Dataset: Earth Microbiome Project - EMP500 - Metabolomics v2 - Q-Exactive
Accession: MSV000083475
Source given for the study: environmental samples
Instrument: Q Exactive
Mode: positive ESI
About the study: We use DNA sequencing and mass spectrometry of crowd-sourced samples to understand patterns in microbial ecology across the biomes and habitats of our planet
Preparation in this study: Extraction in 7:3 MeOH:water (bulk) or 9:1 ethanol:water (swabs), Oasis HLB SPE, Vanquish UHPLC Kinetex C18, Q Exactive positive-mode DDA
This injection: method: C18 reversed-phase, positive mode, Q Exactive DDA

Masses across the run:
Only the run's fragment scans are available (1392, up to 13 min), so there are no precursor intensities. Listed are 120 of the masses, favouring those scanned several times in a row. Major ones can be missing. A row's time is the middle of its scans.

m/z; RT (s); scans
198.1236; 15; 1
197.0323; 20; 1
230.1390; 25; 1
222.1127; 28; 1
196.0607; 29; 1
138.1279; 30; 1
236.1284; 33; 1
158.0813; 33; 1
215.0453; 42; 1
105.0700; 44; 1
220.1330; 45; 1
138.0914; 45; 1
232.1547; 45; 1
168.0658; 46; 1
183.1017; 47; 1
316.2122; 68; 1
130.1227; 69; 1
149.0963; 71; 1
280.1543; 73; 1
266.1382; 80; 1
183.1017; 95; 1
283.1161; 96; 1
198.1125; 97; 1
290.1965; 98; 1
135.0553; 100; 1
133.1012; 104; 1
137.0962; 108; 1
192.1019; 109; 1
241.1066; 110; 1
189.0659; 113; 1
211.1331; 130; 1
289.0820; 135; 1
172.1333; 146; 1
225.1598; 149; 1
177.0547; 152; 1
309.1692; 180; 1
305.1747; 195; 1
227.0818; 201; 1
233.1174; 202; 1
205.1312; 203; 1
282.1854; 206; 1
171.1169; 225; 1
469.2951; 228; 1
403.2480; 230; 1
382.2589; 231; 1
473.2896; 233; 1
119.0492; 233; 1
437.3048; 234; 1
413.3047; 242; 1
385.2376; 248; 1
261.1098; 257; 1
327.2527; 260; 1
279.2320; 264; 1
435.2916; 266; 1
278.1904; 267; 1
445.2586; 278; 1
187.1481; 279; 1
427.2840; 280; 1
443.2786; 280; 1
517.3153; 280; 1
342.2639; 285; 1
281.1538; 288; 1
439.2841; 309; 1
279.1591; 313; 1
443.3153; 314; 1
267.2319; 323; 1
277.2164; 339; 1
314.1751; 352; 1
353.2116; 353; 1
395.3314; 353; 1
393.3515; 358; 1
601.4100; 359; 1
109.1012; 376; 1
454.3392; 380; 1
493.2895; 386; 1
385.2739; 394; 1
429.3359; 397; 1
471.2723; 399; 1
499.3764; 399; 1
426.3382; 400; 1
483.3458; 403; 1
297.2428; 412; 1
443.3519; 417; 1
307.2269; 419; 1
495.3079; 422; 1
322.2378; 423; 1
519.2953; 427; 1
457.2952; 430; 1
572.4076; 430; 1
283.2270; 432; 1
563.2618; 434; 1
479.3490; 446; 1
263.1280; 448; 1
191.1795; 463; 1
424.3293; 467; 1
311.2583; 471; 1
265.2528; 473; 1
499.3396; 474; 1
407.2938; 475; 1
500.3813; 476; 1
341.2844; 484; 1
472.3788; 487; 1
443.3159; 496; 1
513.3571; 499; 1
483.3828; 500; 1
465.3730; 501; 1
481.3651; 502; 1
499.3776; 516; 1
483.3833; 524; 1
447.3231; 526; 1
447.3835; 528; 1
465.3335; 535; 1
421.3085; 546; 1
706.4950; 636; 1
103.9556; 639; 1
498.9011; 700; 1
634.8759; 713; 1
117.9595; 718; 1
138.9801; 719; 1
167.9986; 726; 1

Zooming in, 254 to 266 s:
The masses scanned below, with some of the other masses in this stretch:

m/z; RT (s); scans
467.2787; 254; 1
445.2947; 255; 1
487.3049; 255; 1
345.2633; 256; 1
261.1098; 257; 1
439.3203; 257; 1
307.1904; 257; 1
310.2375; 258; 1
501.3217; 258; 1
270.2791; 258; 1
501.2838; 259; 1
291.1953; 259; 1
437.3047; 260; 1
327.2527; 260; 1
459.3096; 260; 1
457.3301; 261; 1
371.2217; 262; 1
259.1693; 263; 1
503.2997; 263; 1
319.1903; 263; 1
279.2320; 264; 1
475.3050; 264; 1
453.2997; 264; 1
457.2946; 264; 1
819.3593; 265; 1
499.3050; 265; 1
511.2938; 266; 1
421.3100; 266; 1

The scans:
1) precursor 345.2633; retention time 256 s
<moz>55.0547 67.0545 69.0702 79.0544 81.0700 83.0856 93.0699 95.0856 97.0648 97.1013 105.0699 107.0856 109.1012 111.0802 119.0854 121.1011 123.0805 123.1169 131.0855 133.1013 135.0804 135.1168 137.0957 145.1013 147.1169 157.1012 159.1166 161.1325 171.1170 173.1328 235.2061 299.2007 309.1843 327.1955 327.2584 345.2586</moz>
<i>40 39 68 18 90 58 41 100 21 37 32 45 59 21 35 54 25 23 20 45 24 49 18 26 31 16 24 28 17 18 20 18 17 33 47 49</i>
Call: A weak lead: MG 16:1;O, C19H36O5, [M+H]+. Confidence 0.63.
Assigned peaks: 55.0547 = C4H7+; 67.0545 = C5H7+; 69.0702 = C5H9+; 79.0544 = C6H7+; 81.0700 = C6H9+; 83.0856 = C6H11+; 93.0699 = C7H9+; 95.0856 = C7H11+; 97.0648 = C6H9O+; 97.1013 = C7H13+; 105.0699 = C8H9+; 107.0856 = C8H11+; 109.1012 = C8H13+; 111.0802 = C7H11O+; 119.0854 = C9H11+; 123.0805 = C8H11O+; 135.0804 = C9H11O+; 137.0957 = C9H13O+; 235.2061 = C16H27O+

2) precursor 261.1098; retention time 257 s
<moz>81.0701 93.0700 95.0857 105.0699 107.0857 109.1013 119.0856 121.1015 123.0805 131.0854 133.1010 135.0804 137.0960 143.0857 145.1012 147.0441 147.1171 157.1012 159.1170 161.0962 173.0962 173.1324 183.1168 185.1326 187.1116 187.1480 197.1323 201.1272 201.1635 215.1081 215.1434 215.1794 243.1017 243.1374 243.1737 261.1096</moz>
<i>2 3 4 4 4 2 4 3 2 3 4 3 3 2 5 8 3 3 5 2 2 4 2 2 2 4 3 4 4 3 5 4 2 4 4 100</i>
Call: C13H18NaO4+; most likely C13H18O4 as [M+Na]+. No structure assigned. Confidence 0.85.
Assigned peaks: 81.0701 = C6H9+; 93.0700 = C7H9+; 95.0857 = C7H11+; 105.0699 = C8H9+; 107.0857 = C8H11+; 109.1013 = C8H13+; 119.0856 = C9H11+; 123.0805 = C8H11O+; 135.0804 = C9H11O+; 137.0960 = C9H13O+; 143.0857 = C11H11+; 147.0441 = C9H7O2+; 161.0962 = C11H13O+; 173.0962 = C12H13O+; 187.1116 = C13H15O+; 261.1096 = C13H18NaO4+ precursor

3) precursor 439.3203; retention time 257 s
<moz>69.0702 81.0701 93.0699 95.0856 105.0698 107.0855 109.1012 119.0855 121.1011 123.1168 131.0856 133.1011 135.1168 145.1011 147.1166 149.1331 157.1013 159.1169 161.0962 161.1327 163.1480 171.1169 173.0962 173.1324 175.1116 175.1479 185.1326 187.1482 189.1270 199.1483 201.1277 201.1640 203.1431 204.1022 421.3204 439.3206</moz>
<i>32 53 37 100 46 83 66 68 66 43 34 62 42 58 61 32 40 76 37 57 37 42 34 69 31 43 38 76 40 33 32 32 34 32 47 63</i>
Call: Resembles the [M+H-H2O]+ spectrum of enoxolone (CC1(C(=O)O)CCC2(C)CCC3(C)C(=CC(=O)C4C5(C)CCC(O)C(C)(C)C5CCC43C)C2C1, m/z 453.3363); the precursor differs by -CH2. 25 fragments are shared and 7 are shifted. Ion formula C29H43O3+. The formula is firmer than the structure.
Assigned peaks: 69.0702 = C5H9+; 81.0701 = C6H9+; 93.0699 = C7H9+; 95.0856 = C7H11+; 105.0698 = C8H9+; 107.0855 = C8H11+; 109.1012 = C8H13+; 119.0855 = C9H11+; 161.0962 = C11H13O+; 163.1480 = C12H19+; 175.1116 = C12H15O+; 185.1326 = C14H17+; 199.1483 = C15H19+; 201.1640 = C15H21+; 203.1431 = C14H19O+; 439.3206 = C29H43O3+ precursor

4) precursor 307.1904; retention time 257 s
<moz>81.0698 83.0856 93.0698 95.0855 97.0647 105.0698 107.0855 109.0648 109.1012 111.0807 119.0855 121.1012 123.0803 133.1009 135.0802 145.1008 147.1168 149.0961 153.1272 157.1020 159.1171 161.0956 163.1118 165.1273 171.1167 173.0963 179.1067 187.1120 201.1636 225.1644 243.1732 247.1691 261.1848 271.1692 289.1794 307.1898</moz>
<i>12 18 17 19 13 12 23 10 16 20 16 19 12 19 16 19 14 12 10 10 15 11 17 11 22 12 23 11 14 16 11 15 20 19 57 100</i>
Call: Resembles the [M+H-H2O]+ spectrum of 12,15-dihydroxy-7-methyl-8-oxabicyclo[11.3.0]hexadeca-2,10-dien-9-one (CC1CCCC=CC2CC(O)CC2C(O)C=CC(=O)O1, m/z 263.1642); the precursor differs by +C2H4O. (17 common, 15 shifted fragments) Ion formula C18H27O4+. The link is tentative.
Assigned peaks: 81.0698 = C6H9+; 83.0856 = C6H11+; 93.0698 = C7H9+; 95.0855 = C7H11+; 105.0698 = C8H9+; 107.0855 = C8H11+; 109.0648 = C7H9O+; 109.1012 = C8H13+; 111.0807 = C7H11O+; 119.0855 = C9H11+; 123.0803 = C8H11O+; 135.0802 = C9H11O+; 149.0961 = C10H13O+; 153.1272 = C10H17O+; 161.0956 = C11H13O+; 163.1118 = C11H15O+; 165.1273 = C11H17O+; 173.0963 = C12H13O+; 179.1067 = C11H15O2+; 187.1120 = C13H15O+; 261.1848 = C17H25O2+ loss of CH2O2; 271.1692 = C18H23O2+ loss of 2 H2O; 289.1794 = C18H25O3+ loss of H2O; 307.1898 = C18H27O4+ precursor

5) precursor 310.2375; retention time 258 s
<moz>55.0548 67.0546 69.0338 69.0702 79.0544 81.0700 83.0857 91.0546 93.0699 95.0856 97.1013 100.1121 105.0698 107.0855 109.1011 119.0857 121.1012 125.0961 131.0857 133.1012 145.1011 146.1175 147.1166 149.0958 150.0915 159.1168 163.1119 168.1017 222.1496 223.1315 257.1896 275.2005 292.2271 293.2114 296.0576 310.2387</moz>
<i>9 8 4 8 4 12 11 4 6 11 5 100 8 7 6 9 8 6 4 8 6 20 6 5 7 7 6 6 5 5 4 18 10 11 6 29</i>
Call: Composition C18H32NO3+; not identified further. Confidence 0.96.
Assigned peaks: 55.0548 = C4H7+; 67.0546 = C5H7+; 69.0338 = C4H5O+; 69.0702 = C5H9+; 79.0544 = C6H7+; 81.0700 = C6H9+; 83.0857 = C6H11+; 91.0546 = C7H7+; 93.0699 = C7H9+; 95.0856 = C7H11+; 97.1013 = C7H13+; 100.1121 = C6H14N+; 105.0698 = C8H9+; 107.0855 = C8H11+; 109.1011 = C8H13+; 119.0857 = C9H11+; 125.0961 = C8H13O+; 146.1175 = C7H16NO2+; 149.0958 = C10H13O+; 150.0915 = C9H12NO+; 163.1119 = C11H15O+; 168.1017 = C9H14NO2+; 222.1496 = C13H20NO2+ loss of C5H12O; 257.1896 = C18H25O+ loss of 2 H2O + NH3; 275.2005 = C18H27O2+ loss of H2O + NH3; 292.2271 = C18H30NO2+ loss of H2O; 293.2114 = C18H29O3+ loss of NH3; 310.2387 = C18H32NO3+ precursor

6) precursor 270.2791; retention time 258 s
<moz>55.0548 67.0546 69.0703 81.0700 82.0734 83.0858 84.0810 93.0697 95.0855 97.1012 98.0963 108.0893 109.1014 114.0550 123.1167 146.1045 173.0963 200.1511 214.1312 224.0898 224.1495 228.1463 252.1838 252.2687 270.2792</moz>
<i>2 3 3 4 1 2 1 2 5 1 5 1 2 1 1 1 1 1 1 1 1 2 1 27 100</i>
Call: C17H36NO+; most likely C17H35NO as [M+H]+. No structure assigned. Confidence 0.93.
Assigned peaks: 55.0548 = C4H7+; 67.0546 = C5H7+; 69.0703 = C5H9+; 81.0700 = C6H9+; 83.0858 = C6H11+; 93.0697 = C7H9+; 95.0855 = C7H11+; 98.0963 = C6H12N+; 109.1014 = C8H13+; 252.2687 = C17H34N+ loss of H2O; 270.2792 = C17H36NO+ precursor

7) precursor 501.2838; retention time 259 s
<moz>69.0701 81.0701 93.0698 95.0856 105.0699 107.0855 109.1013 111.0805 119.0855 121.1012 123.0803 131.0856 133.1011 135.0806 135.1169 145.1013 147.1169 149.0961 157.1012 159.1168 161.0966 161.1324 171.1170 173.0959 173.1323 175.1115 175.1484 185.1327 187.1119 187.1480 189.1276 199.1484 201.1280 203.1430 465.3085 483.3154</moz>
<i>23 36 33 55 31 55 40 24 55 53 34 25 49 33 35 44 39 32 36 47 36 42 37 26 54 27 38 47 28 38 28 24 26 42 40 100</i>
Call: Neutral losses: HCl to 465.3085. Small ions: 149.0961 C10H13O+, 135.0806 C9H11O+, 123.0803 C8H11O+, 119.0855 C9H11+, 111.0805 C7H11O+, 109.1013 C8H13+, 107.0855 C8H11+, 105.0699 C8H9+, 95.0856 C7H11+, 93.0698 C7H9+, 81.0701 C6H9+, 69.0701 C5H9+.

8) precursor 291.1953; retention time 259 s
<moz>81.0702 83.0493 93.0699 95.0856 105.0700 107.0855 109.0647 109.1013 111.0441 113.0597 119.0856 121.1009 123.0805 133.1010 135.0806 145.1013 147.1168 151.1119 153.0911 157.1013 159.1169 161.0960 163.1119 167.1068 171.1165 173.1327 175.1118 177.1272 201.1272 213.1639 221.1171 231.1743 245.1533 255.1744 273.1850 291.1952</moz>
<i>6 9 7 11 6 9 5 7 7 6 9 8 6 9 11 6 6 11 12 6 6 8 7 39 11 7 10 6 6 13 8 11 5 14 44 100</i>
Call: Composition C18H27O3+; not identified further. Confidence 0.99.
Assigned peaks: 81.0702 = C6H9+; 83.0493 = C5H7O+; 93.0699 = C7H9+; 95.0856 = C7H11+; 105.0700 = C8H9+; 107.0855 = C8H11+; 109.0647 = C7H9O+; 109.1013 = C8H13+; 111.0441 = C6H7O2+; 113.0597 = C6H9O2+; 119.0856 = C9H11+; 123.0805 = C8H11O+; 135.0806 = C9H11O+; 151.1119 = C10H15O+; 153.0911 = C9H13O2+; 161.0960 = C11H13O+; 163.1119 = C11H15O+; 167.1068 = C10H15O2+; 175.1118 = C12H15O+; 177.1272 = C12H17O+; 201.1272 = C14H17O+ loss of C4H10O2; 213.1639 = C16H21+ loss of C2H6O3; 221.1171 = C13H17O3+ loss of C5H10; 231.1743 = C16H23O+ loss of C2H4O2; 245.1533 = C16H21O2+ loss of C2H6O; 255.1744 = C18H23O+ loss of 2 H2O; 273.1850 = C18H25O2+ loss of H2O; 291.1952 = C18H27O3+ precursor

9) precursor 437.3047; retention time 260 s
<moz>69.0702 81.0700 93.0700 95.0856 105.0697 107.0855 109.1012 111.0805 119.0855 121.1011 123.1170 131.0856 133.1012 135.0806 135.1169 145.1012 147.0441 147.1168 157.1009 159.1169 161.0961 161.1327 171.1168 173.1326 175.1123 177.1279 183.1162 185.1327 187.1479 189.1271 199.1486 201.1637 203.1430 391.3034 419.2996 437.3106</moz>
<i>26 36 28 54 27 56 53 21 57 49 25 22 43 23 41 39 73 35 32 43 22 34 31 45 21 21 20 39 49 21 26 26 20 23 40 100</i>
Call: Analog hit: enoxolone | CC1(C(=O)O)CCC2(C)CCC3(C)C(=CC(=O)C4C5(C)CCC(O)C(C)(C)C5CCC43C)C2C1 | [M+H-H2O]+ | delta -16.0313 | -CH4. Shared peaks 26, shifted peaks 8. That gives C29H41O3+. Treat the relationship as a lead only.
Assigned peaks: 69.0702 = C5H9+; 81.0700 = C6H9+; 93.0700 = C7H9+; 95.0856 = C7H11+; 105.0697 = C8H9+; 107.0855 = C8H11+; 109.1012 = C8H13+; 119.0855 = C9H11+; 135.0806 = C9H11O+; 161.0961 = C11H13O+; 175.1123 = C12H15O+; 183.1162 = C14H15+; 185.1327 = C14H17+; 199.1486 = C15H19+; 201.1637 = C15H21+

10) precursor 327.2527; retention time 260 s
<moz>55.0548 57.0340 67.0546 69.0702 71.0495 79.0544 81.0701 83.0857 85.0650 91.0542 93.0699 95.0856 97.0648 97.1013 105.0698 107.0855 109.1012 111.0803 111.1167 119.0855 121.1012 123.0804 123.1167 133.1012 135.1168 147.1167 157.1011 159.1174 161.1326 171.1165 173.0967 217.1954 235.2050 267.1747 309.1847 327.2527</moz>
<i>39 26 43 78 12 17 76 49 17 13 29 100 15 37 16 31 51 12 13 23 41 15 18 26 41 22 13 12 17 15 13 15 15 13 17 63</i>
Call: Elutes with scan 1, and the two masses fit one molecule, C19H36O5, as [M+H]+ there and [M+H-H2O]+ here. So this ion is probably C19H35O4+.
Assigned peaks: 55.0548 = C4H7+; 57.0340 = C3H5O+; 67.0546 = C5H7+; 69.0702 = C5H9+; 71.0495 = C4H7O+; 79.0544 = C6H7+; 81.0701 = C6H9+; 83.0857 = C6H11+; 85.0650 = C5H9O+; 91.0542 = C7H7+; 93.0699 = C7H9+; 95.0856 = C7H11+; 97.0648 = C6H9O+; 97.1013 = C7H13+; 105.0698 = C8H9+; 107.0855 = C8H11+; 109.1012 = C8H13+; 111.0803 = C7H11O+; 111.1167 = C8H15+; 119.0855 = C9H11+; 123.0804 = C8H11O+; 173.0967 = C12H13O+; 217.1954 = C16H25+; 235.2050 = C16H27O+ loss of C3H8O3; 327.2527 = C19H35O4+ precursor

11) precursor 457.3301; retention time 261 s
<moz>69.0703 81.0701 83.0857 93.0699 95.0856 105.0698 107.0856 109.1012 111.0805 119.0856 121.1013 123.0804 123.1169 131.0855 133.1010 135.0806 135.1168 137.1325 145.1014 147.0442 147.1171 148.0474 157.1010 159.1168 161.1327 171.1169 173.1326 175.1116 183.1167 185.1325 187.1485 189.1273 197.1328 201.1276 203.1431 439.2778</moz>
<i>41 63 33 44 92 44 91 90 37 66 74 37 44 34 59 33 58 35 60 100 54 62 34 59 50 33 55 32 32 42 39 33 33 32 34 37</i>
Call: Tentative composition C29H45O4+. A better scan would help confirm this. Confidence 0.87.
Assigned peaks: 69.0703 = C5H9+; 81.0701 = C6H9+; 83.0857 = C6H11+; 93.0699 = C7H9+; 95.0856 = C7H11+; 105.0698 = C8H9+; 107.0856 = C8H11+; 109.1012 = C8H13+; 111.0805 = C7H11O+; 119.0856 = C9H11+; 123.0804 = C8H11O+; 135.0806 = C9H11O+; 137.1325 = C10H17+; 147.0442 = C9H7O2+; 175.1116 = C12H15O+; 183.1167 = C14H15+; 185.1325 = C14H17+; 189.1273 = C13H17O+; 197.1328 = C15H17+; 201.1276 = C14H17O+; 203.1431 = C14H19O+

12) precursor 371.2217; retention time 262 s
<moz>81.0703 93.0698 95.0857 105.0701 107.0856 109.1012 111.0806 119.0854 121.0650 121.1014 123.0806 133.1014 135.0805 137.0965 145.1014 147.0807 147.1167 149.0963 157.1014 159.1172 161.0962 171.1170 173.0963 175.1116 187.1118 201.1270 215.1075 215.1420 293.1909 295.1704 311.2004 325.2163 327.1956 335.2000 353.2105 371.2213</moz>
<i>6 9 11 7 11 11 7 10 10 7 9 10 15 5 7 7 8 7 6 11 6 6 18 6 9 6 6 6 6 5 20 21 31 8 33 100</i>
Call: Composition C23H31O4+; not identified further. Confidence 0.99.
Assigned peaks: 81.0703 = C6H9+; 93.0698 = C7H9+; 95.0857 = C7H11+; 105.0701 = C8H9+; 107.0856 = C8H11+; 109.1012 = C8H13+; 111.0806 = C7H11O+; 119.0854 = C9H11+; 121.0650 = C8H9O+; 123.0806 = C8H11O+; 135.0805 = C9H11O+; 137.0965 = C9H13O+; 147.0807 = C10H11O+; 149.0963 = C10H13O+; 161.0962 = C11H13O+; 173.0963 = C12H13O+; 175.1116 = C12H15O+; 187.1118 = C13H15O+; 201.1270 = C14H17O+; 215.1075 = C14H15O2+; 293.1909 = C21H25O+ loss of C2H6O3; 295.1704 = C20H23O2+ loss of C3H8O2; 311.2004 = C21H27O2+ loss of C2H4O2; 325.2163 = C22H29O2+ loss of CH2O2; 327.1956 = C21H27O3+ loss of C2H4O; 335.2000 = C23H27O2+ loss of 2 H2O; 353.2105 = C23H29O3+ loss of H2O; 371.2213 = C23H31O4+ precursor

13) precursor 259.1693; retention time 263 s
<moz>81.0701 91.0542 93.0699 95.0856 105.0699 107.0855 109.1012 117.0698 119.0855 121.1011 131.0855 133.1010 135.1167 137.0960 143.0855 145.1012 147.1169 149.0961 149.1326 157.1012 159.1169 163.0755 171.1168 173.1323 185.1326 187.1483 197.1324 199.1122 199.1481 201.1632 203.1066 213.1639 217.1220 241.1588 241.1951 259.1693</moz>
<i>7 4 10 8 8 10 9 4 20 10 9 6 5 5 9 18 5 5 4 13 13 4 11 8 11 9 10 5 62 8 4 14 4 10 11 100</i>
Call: Composition C17H23O2+; not identified further. Confidence 1.00.
Assigned peaks: 81.0701 = C6H9+; 91.0542 = C7H7+; 93.0699 = C7H9+; 95.0856 = C7H11+; 105.0699 = C8H9+; 107.0855 = C8H11+; 109.1012 = C8H13+; 117.0698 = C9H9+; 119.0855 = C9H11+; 137.0960 = C9H13O+; 143.0855 = C11H11+; 149.0961 = C10H13O+; 163.0755 = C10H11O2+ loss of C7H12; 185.1326 = C14H17+ loss of C3H6O2; 197.1324 = C15H17+ loss of C2H6O2; 199.1122 = C14H15O+ loss of C3H8O; 199.1481 = C15H19+ loss of C2H4O2; 201.1632 = C15H21+ loss of C2H2O2; 203.1066 = C13H15O2+ loss of C4H8; 213.1639 = C16H21+ loss of CH2O2; 217.1220 = C14H17O2+ loss of C3H6; 241.1588 = C17H21O+ loss of H2O; 259.1693 = C17H23O2+ precursor

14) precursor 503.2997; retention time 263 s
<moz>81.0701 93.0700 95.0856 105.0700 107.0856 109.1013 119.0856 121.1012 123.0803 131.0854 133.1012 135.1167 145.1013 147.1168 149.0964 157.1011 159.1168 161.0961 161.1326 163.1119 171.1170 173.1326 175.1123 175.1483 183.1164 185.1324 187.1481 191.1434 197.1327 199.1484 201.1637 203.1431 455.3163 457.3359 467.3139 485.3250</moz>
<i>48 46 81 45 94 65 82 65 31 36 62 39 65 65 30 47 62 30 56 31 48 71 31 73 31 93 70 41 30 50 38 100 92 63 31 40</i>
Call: Tentative composition C29H43O7+. Another ion of the same compound would help confirm this. Confidence 0.53.
Assigned peaks: 81.0701 = C6H9+; 93.0700 = C7H9+; 95.0856 = C7H11+; 105.0700 = C8H9+; 107.0856 = C8H11+; 109.1013 = C8H13+; 119.0856 = C9H11+; 123.0803 = C8H11O+; 149.0964 = C10H13O+; 161.0961 = C11H13O+; 163.1119 = C11H15O+; 175.1123 = C12H15O+; 183.1164 = C14H15+; 185.1324 = C14H17+; 191.1434 = C13H19O+; 197.1327 = C15H17+; 199.1484 = C15H19+; 201.1637 = C15H21+; 203.1431 = C14H19O+

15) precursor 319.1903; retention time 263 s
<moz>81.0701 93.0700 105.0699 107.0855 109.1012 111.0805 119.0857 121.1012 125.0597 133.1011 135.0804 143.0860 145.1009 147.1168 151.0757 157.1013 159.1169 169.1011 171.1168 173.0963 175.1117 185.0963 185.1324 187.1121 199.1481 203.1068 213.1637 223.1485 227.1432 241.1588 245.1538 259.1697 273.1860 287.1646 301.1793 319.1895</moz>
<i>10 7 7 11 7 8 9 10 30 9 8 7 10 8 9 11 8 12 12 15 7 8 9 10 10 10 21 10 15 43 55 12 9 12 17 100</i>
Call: Composition C19H27O4+; not identified further. Confidence 1.00.
Assigned peaks: 81.0701 = C6H9+; 93.0700 = C7H9+; 105.0699 = C8H9+; 107.0855 = C8H11+; 109.1012 = C8H13+; 111.0805 = C7H11O+; 119.0857 = C9H11+; 125.0597 = C7H9O2+; 135.0804 = C9H11O+; 143.0860 = C11H11+; 151.0757 = C9H11O2+; 169.1011 = C13H13+; 173.0963 = C12H13O+; 175.1117 = C12H15O+; 185.0963 = C13H13O+; 185.1324 = C14H17+; 187.1121 = C13H15O+; 199.1481 = C15H19+; 203.1068 = C13H15O2+; 213.1637 = C16H21+; 223.1485 = C17H19+; 227.1432 = C16H19O+ loss of C3H8O3; 241.1588 = C17H21O+ loss of C2H6O3; 245.1538 = C16H21O2+ loss of C3H6O2; 259.1697 = C17H23O2+ loss of C2H4O2; 273.1860 = C18H25O2+ loss of CH2O2; 287.1646 = C18H23O3+ loss of CH4O; 301.1793 = C19H25O3+ loss of H2O; 319.1895 = C19H27O4+ precursor

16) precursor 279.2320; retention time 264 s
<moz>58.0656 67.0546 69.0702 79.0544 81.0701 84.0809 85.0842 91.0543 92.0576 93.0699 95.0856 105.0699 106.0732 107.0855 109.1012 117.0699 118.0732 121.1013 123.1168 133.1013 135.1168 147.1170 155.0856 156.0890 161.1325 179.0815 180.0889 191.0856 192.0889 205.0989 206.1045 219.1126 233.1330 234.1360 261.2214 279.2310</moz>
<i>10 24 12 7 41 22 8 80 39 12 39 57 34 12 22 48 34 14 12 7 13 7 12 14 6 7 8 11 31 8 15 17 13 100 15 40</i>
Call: Neutral losses: H2O to 261.2214. Small ions: 109.1012 C8H13+, 107.0855 C8H11+, 105.0699 C8H9+, 95.0856 C7H11+, 93.0699 C7H9+, 91.0543 C7H7+, 81.0701 C6H9+, 79.0544 C6H7+, 69.0702 C5H9+, 67.0546 C5H7+, 58.0656 C3H8N+.

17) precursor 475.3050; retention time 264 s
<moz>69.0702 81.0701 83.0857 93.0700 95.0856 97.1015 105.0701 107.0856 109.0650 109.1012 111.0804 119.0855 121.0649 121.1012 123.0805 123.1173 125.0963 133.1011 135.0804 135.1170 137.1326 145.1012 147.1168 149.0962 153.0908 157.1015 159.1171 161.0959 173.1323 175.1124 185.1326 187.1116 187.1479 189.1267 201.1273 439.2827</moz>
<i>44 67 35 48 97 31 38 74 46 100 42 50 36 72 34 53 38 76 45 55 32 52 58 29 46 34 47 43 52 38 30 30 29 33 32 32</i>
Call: Composition C28H43O6+; not identified further. Another ion of the same compound would help confirm this. Confidence 0.97.
Assigned peaks: 69.0702 = C5H9+; 81.0701 = C6H9+; 83.0857 = C6H11+; 93.0700 = C7H9+; 95.0856 = C7H11+; 97.1015 = C7H13+; 105.0701 = C8H9+; 107.0856 = C8H11+; 109.0650 = C7H9O+; 109.1012 = C8H13+; 111.0804 = C7H11O+; 119.0855 = C9H11+; 121.0649 = C8H9O+; 123.0805 = C8H11O+; 125.0963 = C8H13O+; 135.0804 = C9H11O+; 137.1326 = C10H17+; 149.0962 = C10H13O+; 153.0908 = C9H13O2+; 161.0959 = C11H13O+; 175.1124 = C12H15O+; 185.1326 = C14H17+; 187.1116 = C13H15O+; 189.1267 = C13H17O+; 201.1273 = C14H17O+

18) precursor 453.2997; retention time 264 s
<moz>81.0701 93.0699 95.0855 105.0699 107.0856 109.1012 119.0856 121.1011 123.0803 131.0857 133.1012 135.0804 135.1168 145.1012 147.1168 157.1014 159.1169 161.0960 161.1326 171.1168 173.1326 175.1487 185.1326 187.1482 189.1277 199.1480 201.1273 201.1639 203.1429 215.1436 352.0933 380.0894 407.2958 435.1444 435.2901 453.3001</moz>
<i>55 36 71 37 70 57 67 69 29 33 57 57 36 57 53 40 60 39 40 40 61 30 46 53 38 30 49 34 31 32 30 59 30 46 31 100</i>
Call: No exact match. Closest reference: a known compound, CC1(C(=O)O)CCC2(C)CCC3(C)C(=C2C1)CC(=O)C1C2(C)CCC(=O)C(C)(C)C2CCC13C ([M+H]+ 469.3312), shifted by -16.0313 (-CH4). (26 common, 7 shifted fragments) That gives C29H40O4 ([M+H]+). The scaffold is a hypothesis.
Assigned peaks: 81.0701 = C6H9+; 93.0699 = C7H9+; 95.0855 = C7H11+; 105.0699 = C8H9+; 107.0856 = C8H11+; 109.1012 = C8H13+; 119.0856 = C9H11+; 123.0803 = C8H11O+; 135.0804 = C9H11O+; 161.0960 = C11H13O+; 199.1480 = C15H19+; 201.1273 = C14H17O+; 215.1436 = C15H19O+; 407.2958 = C28H39O2+ loss of CH2O2; 435.2901 = C29H39O3+ loss of H2O; 453.3001 = C29H41O4+ precursor

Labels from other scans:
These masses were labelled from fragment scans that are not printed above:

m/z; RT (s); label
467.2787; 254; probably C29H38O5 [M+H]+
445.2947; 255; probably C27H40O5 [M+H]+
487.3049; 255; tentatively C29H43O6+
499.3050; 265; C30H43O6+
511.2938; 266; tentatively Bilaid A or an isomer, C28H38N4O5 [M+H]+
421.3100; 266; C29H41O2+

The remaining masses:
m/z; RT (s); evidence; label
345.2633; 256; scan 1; tentatively MG 16:1;O, C19H36O5 [M+H]+
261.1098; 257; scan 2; probably C13H18O4 [M+Na]+
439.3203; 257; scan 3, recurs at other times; C29H43O3+ (perhaps background, or a peak's tail)
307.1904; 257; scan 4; C18H27O4+
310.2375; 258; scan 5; C18H32NO3+
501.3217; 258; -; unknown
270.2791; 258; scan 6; probably C17H35NO [M+H]+
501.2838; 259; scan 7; unknown
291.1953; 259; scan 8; C18H27O3+
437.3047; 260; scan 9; C29H41O3+
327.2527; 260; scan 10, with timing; probably [M+H-H2O]+ of the molecule that gives 345.2633 (tentatively MG 16:1;O)
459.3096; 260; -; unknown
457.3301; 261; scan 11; tentatively C29H45O4+
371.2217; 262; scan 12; C23H31O4+
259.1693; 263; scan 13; C17H23O2+
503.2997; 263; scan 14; tentatively C29H43O7+
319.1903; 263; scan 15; C19H27O4+
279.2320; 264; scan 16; unknown
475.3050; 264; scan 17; probably C28H43O6+
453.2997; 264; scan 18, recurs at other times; probably C29H40O4 [M+H]+ (perhaps background, or a peak's tail)
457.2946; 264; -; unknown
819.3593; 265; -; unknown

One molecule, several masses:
- At 256 s, 2 masses probably come from one molecule, tentatively MG 16:1;O (C19H36O5): 345.2633 [M+H]+ and 327.2527 [M+H-H2O]+.